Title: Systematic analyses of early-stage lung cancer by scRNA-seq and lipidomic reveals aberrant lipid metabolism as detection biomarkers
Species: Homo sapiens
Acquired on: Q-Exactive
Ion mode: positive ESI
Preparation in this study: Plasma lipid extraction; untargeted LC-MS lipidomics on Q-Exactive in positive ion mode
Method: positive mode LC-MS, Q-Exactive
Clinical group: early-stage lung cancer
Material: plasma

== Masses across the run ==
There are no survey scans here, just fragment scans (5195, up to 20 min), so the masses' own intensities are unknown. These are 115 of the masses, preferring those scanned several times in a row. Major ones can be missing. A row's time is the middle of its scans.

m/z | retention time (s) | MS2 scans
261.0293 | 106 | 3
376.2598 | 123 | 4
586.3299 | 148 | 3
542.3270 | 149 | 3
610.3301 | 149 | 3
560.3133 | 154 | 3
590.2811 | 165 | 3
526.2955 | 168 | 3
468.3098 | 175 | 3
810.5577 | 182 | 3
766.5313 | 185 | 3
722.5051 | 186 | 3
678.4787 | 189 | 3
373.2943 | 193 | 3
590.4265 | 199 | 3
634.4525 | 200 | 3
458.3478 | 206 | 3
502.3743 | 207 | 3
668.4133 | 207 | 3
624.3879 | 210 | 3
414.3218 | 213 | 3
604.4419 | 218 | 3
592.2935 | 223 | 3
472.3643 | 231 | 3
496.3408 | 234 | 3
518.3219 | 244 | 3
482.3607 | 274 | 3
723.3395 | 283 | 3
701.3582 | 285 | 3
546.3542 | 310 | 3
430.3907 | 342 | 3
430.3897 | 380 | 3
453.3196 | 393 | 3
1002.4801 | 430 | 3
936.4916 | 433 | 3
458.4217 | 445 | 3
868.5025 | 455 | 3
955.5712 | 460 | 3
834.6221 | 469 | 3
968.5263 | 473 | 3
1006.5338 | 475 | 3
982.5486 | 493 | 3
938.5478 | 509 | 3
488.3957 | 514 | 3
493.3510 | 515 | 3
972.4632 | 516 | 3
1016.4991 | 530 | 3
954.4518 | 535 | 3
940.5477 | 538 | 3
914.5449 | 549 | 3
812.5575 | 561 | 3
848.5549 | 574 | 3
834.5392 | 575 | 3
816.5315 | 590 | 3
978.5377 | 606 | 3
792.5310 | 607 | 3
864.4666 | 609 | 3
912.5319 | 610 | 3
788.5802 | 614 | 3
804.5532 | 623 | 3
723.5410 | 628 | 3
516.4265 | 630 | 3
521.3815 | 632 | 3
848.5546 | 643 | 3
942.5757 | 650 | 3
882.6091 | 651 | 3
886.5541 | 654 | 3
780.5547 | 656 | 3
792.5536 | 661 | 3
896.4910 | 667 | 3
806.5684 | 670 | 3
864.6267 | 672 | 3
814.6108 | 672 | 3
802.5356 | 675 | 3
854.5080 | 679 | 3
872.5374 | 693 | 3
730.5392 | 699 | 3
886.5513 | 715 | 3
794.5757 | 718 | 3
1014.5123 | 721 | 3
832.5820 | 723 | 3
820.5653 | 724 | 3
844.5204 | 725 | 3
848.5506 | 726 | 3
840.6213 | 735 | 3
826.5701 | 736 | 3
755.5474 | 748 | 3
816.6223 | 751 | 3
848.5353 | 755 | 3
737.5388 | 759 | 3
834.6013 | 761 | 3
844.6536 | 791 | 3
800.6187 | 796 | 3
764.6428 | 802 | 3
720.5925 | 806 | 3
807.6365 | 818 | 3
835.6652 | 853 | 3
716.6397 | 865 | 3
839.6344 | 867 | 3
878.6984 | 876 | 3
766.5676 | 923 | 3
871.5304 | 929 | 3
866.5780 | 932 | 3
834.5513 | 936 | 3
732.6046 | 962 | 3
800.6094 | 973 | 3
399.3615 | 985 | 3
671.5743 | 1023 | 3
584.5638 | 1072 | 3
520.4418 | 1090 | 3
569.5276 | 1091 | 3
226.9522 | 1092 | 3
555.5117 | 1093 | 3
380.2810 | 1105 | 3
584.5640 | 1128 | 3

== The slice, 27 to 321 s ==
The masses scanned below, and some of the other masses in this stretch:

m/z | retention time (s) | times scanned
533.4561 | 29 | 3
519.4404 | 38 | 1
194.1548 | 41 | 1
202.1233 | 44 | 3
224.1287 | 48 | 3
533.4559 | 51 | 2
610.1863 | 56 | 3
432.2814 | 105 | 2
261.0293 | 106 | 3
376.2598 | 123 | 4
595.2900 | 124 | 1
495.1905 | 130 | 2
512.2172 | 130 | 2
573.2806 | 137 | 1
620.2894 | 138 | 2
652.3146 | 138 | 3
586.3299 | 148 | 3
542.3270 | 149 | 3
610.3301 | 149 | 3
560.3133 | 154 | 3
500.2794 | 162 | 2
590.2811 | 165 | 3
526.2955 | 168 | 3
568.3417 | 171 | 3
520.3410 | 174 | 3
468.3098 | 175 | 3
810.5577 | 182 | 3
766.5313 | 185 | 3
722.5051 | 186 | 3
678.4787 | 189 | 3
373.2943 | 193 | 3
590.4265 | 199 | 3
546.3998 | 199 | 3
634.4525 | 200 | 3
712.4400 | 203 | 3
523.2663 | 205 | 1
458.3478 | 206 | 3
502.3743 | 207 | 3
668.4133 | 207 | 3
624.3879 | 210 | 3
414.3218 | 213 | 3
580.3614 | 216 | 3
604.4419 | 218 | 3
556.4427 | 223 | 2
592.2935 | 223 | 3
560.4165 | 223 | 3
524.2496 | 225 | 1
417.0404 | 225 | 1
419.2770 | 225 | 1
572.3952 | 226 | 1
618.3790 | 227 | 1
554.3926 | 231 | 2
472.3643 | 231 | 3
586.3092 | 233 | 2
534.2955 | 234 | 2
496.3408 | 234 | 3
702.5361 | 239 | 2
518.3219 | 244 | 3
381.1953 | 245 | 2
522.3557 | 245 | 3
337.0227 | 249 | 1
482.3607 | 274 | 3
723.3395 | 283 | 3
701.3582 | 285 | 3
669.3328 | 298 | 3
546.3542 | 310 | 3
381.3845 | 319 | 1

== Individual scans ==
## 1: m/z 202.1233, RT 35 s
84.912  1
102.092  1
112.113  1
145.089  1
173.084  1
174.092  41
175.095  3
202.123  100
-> Tentatively 6-ethoxy-2,4-dimethylquinoline, CCOc1ccc2nc(C)cc(C)c2c1 (C13H15NO, [M+H]+). Confidence 0.66.
Candidates for C13H15NO [M+H]+, with the chance of each: 6-ethoxy-2,4-dimethylquinoline, CCOc1ccc2nc(C)cc(C)c2c1 (0.66); not listed (0.34)
Peaks: 202.123 precursor; 174.092 C11H12NO+ loss of C2H4

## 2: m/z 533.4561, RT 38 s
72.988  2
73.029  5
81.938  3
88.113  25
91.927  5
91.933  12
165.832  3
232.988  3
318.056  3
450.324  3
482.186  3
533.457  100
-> Ion formula C32H62NaO4+; adduct and structure open. This ion alone may not settle the call.

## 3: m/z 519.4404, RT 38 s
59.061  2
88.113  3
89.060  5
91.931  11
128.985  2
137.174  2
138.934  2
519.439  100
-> Ion formula C31H60NaO4+; adduct and structure open. This ion alone may not settle the call.

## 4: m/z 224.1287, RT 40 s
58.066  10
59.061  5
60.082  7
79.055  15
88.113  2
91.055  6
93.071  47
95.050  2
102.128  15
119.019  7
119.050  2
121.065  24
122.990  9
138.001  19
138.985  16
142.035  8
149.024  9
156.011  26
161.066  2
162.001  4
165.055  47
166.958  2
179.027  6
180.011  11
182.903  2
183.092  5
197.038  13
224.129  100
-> Tentative composition C12H18NO3+. Confidence 0.72.
Peaks: 224.129 precursor; 165.055 C9H9O3+ loss of C3H9N; 121.065 C8H9O+ loss of C4H9NO2; 119.050 C8H7O+ loss of C4H11NO2; 95.050 C6H7O+ loss of C6H11NO2; 93.071 C7H9+ loss of C5H9NO3; 91.055 C7H7+ loss of C5H11NO3; 79.055 C6H7+ loss of C6H11NO3; 60.082 C3H10N+ loss of C9H8O3; 58.066 C3H8N+ loss of C9H10O3

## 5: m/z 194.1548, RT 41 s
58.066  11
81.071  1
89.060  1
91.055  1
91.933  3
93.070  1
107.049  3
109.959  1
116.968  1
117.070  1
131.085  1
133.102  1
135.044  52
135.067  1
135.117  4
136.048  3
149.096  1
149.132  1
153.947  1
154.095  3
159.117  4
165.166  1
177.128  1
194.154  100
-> Ion C12H20NO+, likely [M+H]+ of C12H19NO; structure open.

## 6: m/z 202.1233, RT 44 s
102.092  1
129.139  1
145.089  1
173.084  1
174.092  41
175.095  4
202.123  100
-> Tentatively 6-ethoxy-2,4-dimethylquinoline, CCOc1ccc2nc(C)cc(C)c2c1 (C13H15NO, [M+H]+). Confidence 0.67.
Candidates for C13H15NO [M+H]+, with the chance of each: 6-ethoxy-2,4-dimethylquinoline, CCOc1ccc2nc(C)cc(C)c2c1 (0.67); not listed (0.33)
Peaks: 202.123 precursor; 174.092 C11H12NO+ loss of C2H4

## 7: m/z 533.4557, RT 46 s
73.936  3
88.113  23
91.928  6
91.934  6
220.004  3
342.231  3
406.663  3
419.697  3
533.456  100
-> Ion formula C32H62NaO4+; adduct and structure open. This ion alone may not settle the call.

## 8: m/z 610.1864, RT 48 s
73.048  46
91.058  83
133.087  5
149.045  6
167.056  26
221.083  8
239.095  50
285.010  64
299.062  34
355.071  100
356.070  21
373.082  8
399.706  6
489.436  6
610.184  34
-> Likely siloxane background ion. Confidence 0.95.

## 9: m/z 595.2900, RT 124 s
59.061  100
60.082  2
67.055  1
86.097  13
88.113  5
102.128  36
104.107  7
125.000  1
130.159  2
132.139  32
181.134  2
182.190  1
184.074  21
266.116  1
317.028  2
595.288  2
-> Small ions: 132.139 C7H18NO+, 104.107 C5H14NO+, 102.128 C6H16N+, 88.113 C5H14N+, 86.097 C5H12N+, 59.061 C2H7N2+. No confident formula. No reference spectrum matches.

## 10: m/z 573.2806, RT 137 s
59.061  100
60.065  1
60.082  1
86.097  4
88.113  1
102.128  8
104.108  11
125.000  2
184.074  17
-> Small ions: 104.108 C5H14NO+, 102.128 C6H16N+, 59.061 C2H7N2+. No confident formula. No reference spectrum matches.

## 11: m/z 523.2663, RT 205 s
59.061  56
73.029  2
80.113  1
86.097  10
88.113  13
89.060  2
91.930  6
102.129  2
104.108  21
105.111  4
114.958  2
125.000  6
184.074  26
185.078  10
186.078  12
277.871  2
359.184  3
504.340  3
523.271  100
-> Small ions: 104.108 C5H14NO+, 88.113 C5H14N+, 86.097 C5H12N+, 59.061 C2H7N2+. Commonly read as 104.108 (choline), though other structures fit. No confident formula. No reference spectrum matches.

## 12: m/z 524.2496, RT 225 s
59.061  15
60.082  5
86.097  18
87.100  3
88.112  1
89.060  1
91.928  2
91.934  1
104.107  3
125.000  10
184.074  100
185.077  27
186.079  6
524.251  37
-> Small ions: 86.097 C5H12N+, 59.061 C2H7N2+. No confident formula. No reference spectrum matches.

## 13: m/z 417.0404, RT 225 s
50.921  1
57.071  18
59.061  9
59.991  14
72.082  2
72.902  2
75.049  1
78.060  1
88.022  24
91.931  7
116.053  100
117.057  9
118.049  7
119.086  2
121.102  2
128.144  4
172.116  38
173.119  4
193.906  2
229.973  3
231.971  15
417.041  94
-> Small ions: 59.061 C2H7N2+, 57.071 C4H9+. Ranked ion formulas (unconfirmed): C13H18N2NaO8S2+ 0.20. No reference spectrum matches.

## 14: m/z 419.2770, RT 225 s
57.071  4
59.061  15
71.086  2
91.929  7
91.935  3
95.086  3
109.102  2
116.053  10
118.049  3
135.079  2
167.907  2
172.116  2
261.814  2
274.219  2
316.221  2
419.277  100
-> Ion formula C23H40NaO5+; adduct and structure open. This ion alone may not settle the call.

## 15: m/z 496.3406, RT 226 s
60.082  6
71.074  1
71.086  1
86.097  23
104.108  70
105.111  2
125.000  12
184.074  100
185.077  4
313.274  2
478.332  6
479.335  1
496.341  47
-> [M+H]+ of LPC 16:0, C24H50NO7P (rule-based lipid annotation).
Peaks: 496.341 precursor; 478.332 C24H49NO6P+ loss of H2O; 125.000 C2H6O4P+; 104.108 C5H14NO+; 86.097 C5H12N+; 60.082 C3H10N+

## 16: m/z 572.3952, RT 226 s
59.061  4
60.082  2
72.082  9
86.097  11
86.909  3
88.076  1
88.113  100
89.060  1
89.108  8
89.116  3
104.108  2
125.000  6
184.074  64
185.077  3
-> Small ions: 89.108 C4H13N2+, 88.113 C5H14N+, 86.097 C5H12N+, 72.082 C4H10N+. No confident formula. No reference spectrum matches.

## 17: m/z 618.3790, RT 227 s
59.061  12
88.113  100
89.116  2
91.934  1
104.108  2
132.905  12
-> Small ions: 88.113 C5H14N+, 59.061 C2H7N2+. No confident formula. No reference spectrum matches.

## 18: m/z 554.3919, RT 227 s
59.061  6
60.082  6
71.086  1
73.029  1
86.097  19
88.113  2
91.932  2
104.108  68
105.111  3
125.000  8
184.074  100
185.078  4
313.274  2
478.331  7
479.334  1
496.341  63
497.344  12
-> Ion C26H57N3O7P+, likely [M+NH4]+ of C26H53N2O7P; structure open. Confidence 0.72.
Peaks: 496.341 C24H51NO7P+ loss of C2H6N2; 478.331 C24H49NO6P+ loss of C2H8N2O; 125.000 C2H6O4P+; 104.108 C5H14NO+; 86.097 C5H12N+; 60.082 C3H10N+; 59.061 C2H7N2+

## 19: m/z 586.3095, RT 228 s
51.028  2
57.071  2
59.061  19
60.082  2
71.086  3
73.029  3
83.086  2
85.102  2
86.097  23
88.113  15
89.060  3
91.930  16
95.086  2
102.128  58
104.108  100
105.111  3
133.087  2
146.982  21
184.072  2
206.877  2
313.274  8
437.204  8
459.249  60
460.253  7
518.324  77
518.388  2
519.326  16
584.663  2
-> Small ions: 104.108 C5H14NO+, 102.128 C6H16N+, 88.113 C5H14N+, 86.097 C5H12N+, 59.061 C2H7N2+. Commonly read as 104.108 (choline), though other structures fit. No confident formula. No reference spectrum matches.

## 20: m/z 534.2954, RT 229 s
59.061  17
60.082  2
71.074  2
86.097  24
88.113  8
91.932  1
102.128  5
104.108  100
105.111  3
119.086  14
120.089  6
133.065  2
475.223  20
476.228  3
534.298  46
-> Comes out with scan 15, and together they fit one molecule, C24H50NO7P, as [M+H]+ there and [M+K]+ here. Likely the lipid LPC 16:0 (C24H50NO7P, [M+K]+). Confidence 0.83.
Peaks: 534.298 precursor; 475.223 C21H41KO7P+ loss of C3H9N; 119.086 C9H11+; 104.108 C5H14NO+; 102.128 C6H16N+; 88.113 C5H14N+; 86.097 C5H12N+

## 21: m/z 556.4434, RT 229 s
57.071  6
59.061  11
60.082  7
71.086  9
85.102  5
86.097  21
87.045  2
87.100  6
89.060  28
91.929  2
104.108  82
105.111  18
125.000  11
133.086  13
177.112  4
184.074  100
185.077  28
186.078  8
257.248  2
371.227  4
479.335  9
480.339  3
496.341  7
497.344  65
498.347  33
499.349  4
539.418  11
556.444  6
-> Precursor loses NH3 to 539.418. Small ions: 104.108 C5H14NO+, 89.060 C4H9O2+, 86.097 C5H12N+, 85.102 C6H13+, 71.086 C5H11+, 60.082 C3H10N+, 59.061 C2H7N2+, 57.071 C4H9+. Commonly read as 104.108 (choline), 89.060 (polyethylene glycol unit), though other structures fit. No confident formula. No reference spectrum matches.

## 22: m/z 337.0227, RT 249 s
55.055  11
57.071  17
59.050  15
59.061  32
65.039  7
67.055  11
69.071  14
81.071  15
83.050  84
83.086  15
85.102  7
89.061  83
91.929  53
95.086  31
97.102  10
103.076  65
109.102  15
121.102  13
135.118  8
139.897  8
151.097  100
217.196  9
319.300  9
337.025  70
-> Small ions: 135.118 C10H15+, 121.102 C9H13+, 109.102 C8H13+, 97.102 C7H13+, 95.086 C7H11+, 89.061 C4H9O2+, 85.102 C6H13+, 83.086 C6H11+, 81.071 C6H9+, 69.071 C5H9+, 67.055 C5H7+, 65.039 C5H5+, 59.061 C2H7N2+, 59.050 C3H7O+, 57.071 C4H9+, 55.055 C4H7+. Commonly read as 89.061 (polyethylene glycol unit), though other structures fit. Ranked ion formulas (unconfirmed): C11H15O8P2+ 0.10. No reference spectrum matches.

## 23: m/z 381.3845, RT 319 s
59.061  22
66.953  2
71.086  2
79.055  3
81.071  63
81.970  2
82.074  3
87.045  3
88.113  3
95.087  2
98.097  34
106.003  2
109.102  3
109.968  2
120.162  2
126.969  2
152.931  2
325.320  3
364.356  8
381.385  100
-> Ion C24H49N2O+, likely [M+H]+ of C24H48N2O; structure open. Confidence 0.84.
Peaks: 381.385 precursor; 109.102 C8H13+; 98.097 C6H12N+; 88.113 C5H14N+; 81.071 C6H9+; 79.055 C6H7+; 59.061 C2H7N2+

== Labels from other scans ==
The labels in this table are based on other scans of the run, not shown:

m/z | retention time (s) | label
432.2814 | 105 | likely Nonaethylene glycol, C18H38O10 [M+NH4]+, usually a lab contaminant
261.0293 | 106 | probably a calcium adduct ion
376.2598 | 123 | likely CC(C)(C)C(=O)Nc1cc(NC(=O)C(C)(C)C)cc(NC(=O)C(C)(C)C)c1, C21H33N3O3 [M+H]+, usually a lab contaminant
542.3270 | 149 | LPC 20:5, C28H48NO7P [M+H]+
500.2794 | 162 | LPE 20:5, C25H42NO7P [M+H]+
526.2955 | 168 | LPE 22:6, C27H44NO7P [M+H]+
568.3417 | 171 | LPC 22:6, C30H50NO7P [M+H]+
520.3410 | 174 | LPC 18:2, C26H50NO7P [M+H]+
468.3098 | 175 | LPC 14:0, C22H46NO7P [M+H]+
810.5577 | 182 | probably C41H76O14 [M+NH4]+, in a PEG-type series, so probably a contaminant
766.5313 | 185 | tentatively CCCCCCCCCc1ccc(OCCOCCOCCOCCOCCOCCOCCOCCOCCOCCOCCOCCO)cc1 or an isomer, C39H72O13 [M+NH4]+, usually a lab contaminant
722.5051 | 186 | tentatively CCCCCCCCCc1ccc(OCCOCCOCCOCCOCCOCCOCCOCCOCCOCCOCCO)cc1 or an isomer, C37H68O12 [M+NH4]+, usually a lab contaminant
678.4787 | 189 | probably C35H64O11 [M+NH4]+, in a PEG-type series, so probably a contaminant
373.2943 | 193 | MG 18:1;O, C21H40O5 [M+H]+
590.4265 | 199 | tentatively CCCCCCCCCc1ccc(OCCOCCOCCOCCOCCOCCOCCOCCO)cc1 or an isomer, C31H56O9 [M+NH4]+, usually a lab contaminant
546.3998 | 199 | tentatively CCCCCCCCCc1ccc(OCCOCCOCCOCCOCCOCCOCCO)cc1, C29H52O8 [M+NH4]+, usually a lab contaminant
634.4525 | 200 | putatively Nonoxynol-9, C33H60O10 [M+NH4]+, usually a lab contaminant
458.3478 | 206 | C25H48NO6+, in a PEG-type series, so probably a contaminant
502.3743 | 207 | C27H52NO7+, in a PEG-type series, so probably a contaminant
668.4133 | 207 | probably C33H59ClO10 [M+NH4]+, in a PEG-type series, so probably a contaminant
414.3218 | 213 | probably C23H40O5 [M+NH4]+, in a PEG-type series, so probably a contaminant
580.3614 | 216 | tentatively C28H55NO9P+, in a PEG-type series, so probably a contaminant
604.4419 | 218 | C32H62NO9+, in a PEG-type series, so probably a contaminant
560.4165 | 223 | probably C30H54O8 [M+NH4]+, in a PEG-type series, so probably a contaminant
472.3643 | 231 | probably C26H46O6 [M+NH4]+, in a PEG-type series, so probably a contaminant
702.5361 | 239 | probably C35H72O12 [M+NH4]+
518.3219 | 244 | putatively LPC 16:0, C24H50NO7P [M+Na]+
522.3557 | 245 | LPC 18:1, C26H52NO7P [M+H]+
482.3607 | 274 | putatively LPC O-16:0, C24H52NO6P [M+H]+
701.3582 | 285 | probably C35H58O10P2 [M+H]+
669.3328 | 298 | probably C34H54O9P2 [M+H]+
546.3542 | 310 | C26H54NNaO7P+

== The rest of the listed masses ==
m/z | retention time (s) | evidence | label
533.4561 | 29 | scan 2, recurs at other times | probably C32H62NaO4+ (perhaps background, or a peak's tail)
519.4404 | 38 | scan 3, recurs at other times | probably C31H60NaO4+ (perhaps background, or a peak's tail)
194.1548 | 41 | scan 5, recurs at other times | probably C12H19NO [M+H]+ (perhaps background, or a peak's tail)
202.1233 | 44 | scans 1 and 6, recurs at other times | tentatively 6-ethoxy-2,4-dimethylquinoline, C13H15NO [M+H]+ (perhaps background, or a peak's tail)
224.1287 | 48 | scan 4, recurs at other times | tentatively C12H18NO3+ (perhaps background, or a peak's tail)
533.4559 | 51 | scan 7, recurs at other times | probably C32H62NaO4+ (perhaps background, or a peak's tail)
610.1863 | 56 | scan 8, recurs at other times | probably a siloxane background ion (perhaps background, or a peak's tail)
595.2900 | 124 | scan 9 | not assigned
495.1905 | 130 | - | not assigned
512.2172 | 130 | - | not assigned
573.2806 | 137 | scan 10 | not assigned
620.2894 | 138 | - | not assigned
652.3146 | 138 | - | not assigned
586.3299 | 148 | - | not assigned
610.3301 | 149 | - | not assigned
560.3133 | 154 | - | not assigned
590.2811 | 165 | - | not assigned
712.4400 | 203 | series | likely a PEG-type polymer or detergent, one of a series with steps of C2H4O
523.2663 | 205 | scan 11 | not assigned
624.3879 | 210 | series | likely a PEG-type polymer or detergent, one of a series with steps of C2H4O
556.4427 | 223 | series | likely a PEG-type polymer or detergent, one of a series with steps of C2H4O
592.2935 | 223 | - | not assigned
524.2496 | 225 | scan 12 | not assigned
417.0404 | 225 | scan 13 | not assigned
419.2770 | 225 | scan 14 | probably C23H40NaO5+
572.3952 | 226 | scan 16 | not assigned
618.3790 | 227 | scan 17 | not assigned
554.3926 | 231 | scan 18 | probably C26H53N2O7P [M+NH4]+
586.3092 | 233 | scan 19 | not assigned
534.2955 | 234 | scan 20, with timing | probably [M+K]+ of the molecule that gives 496.3408 (LPC 16:0)
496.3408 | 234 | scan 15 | LPC 16:0, C24H50NO7P [M+H]+
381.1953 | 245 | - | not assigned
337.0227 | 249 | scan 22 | not assigned
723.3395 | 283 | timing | probably [M+Na]+ of the molecule that gives 701.3582 (C35H58O10P2)
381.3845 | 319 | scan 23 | probably C24H48N2O [M+H]+

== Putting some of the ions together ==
- At 234 s, 2 masses probably come from one molecule, LPC 16:0 (C24H50NO7P): 496.3408 [M+H]+ and 534.2955 [M+K]+.
- At 285 s, 2 masses probably come from one molecule, C35H58O10P2: 701.3582 [M+H]+ and 723.3395 [M+Na]+.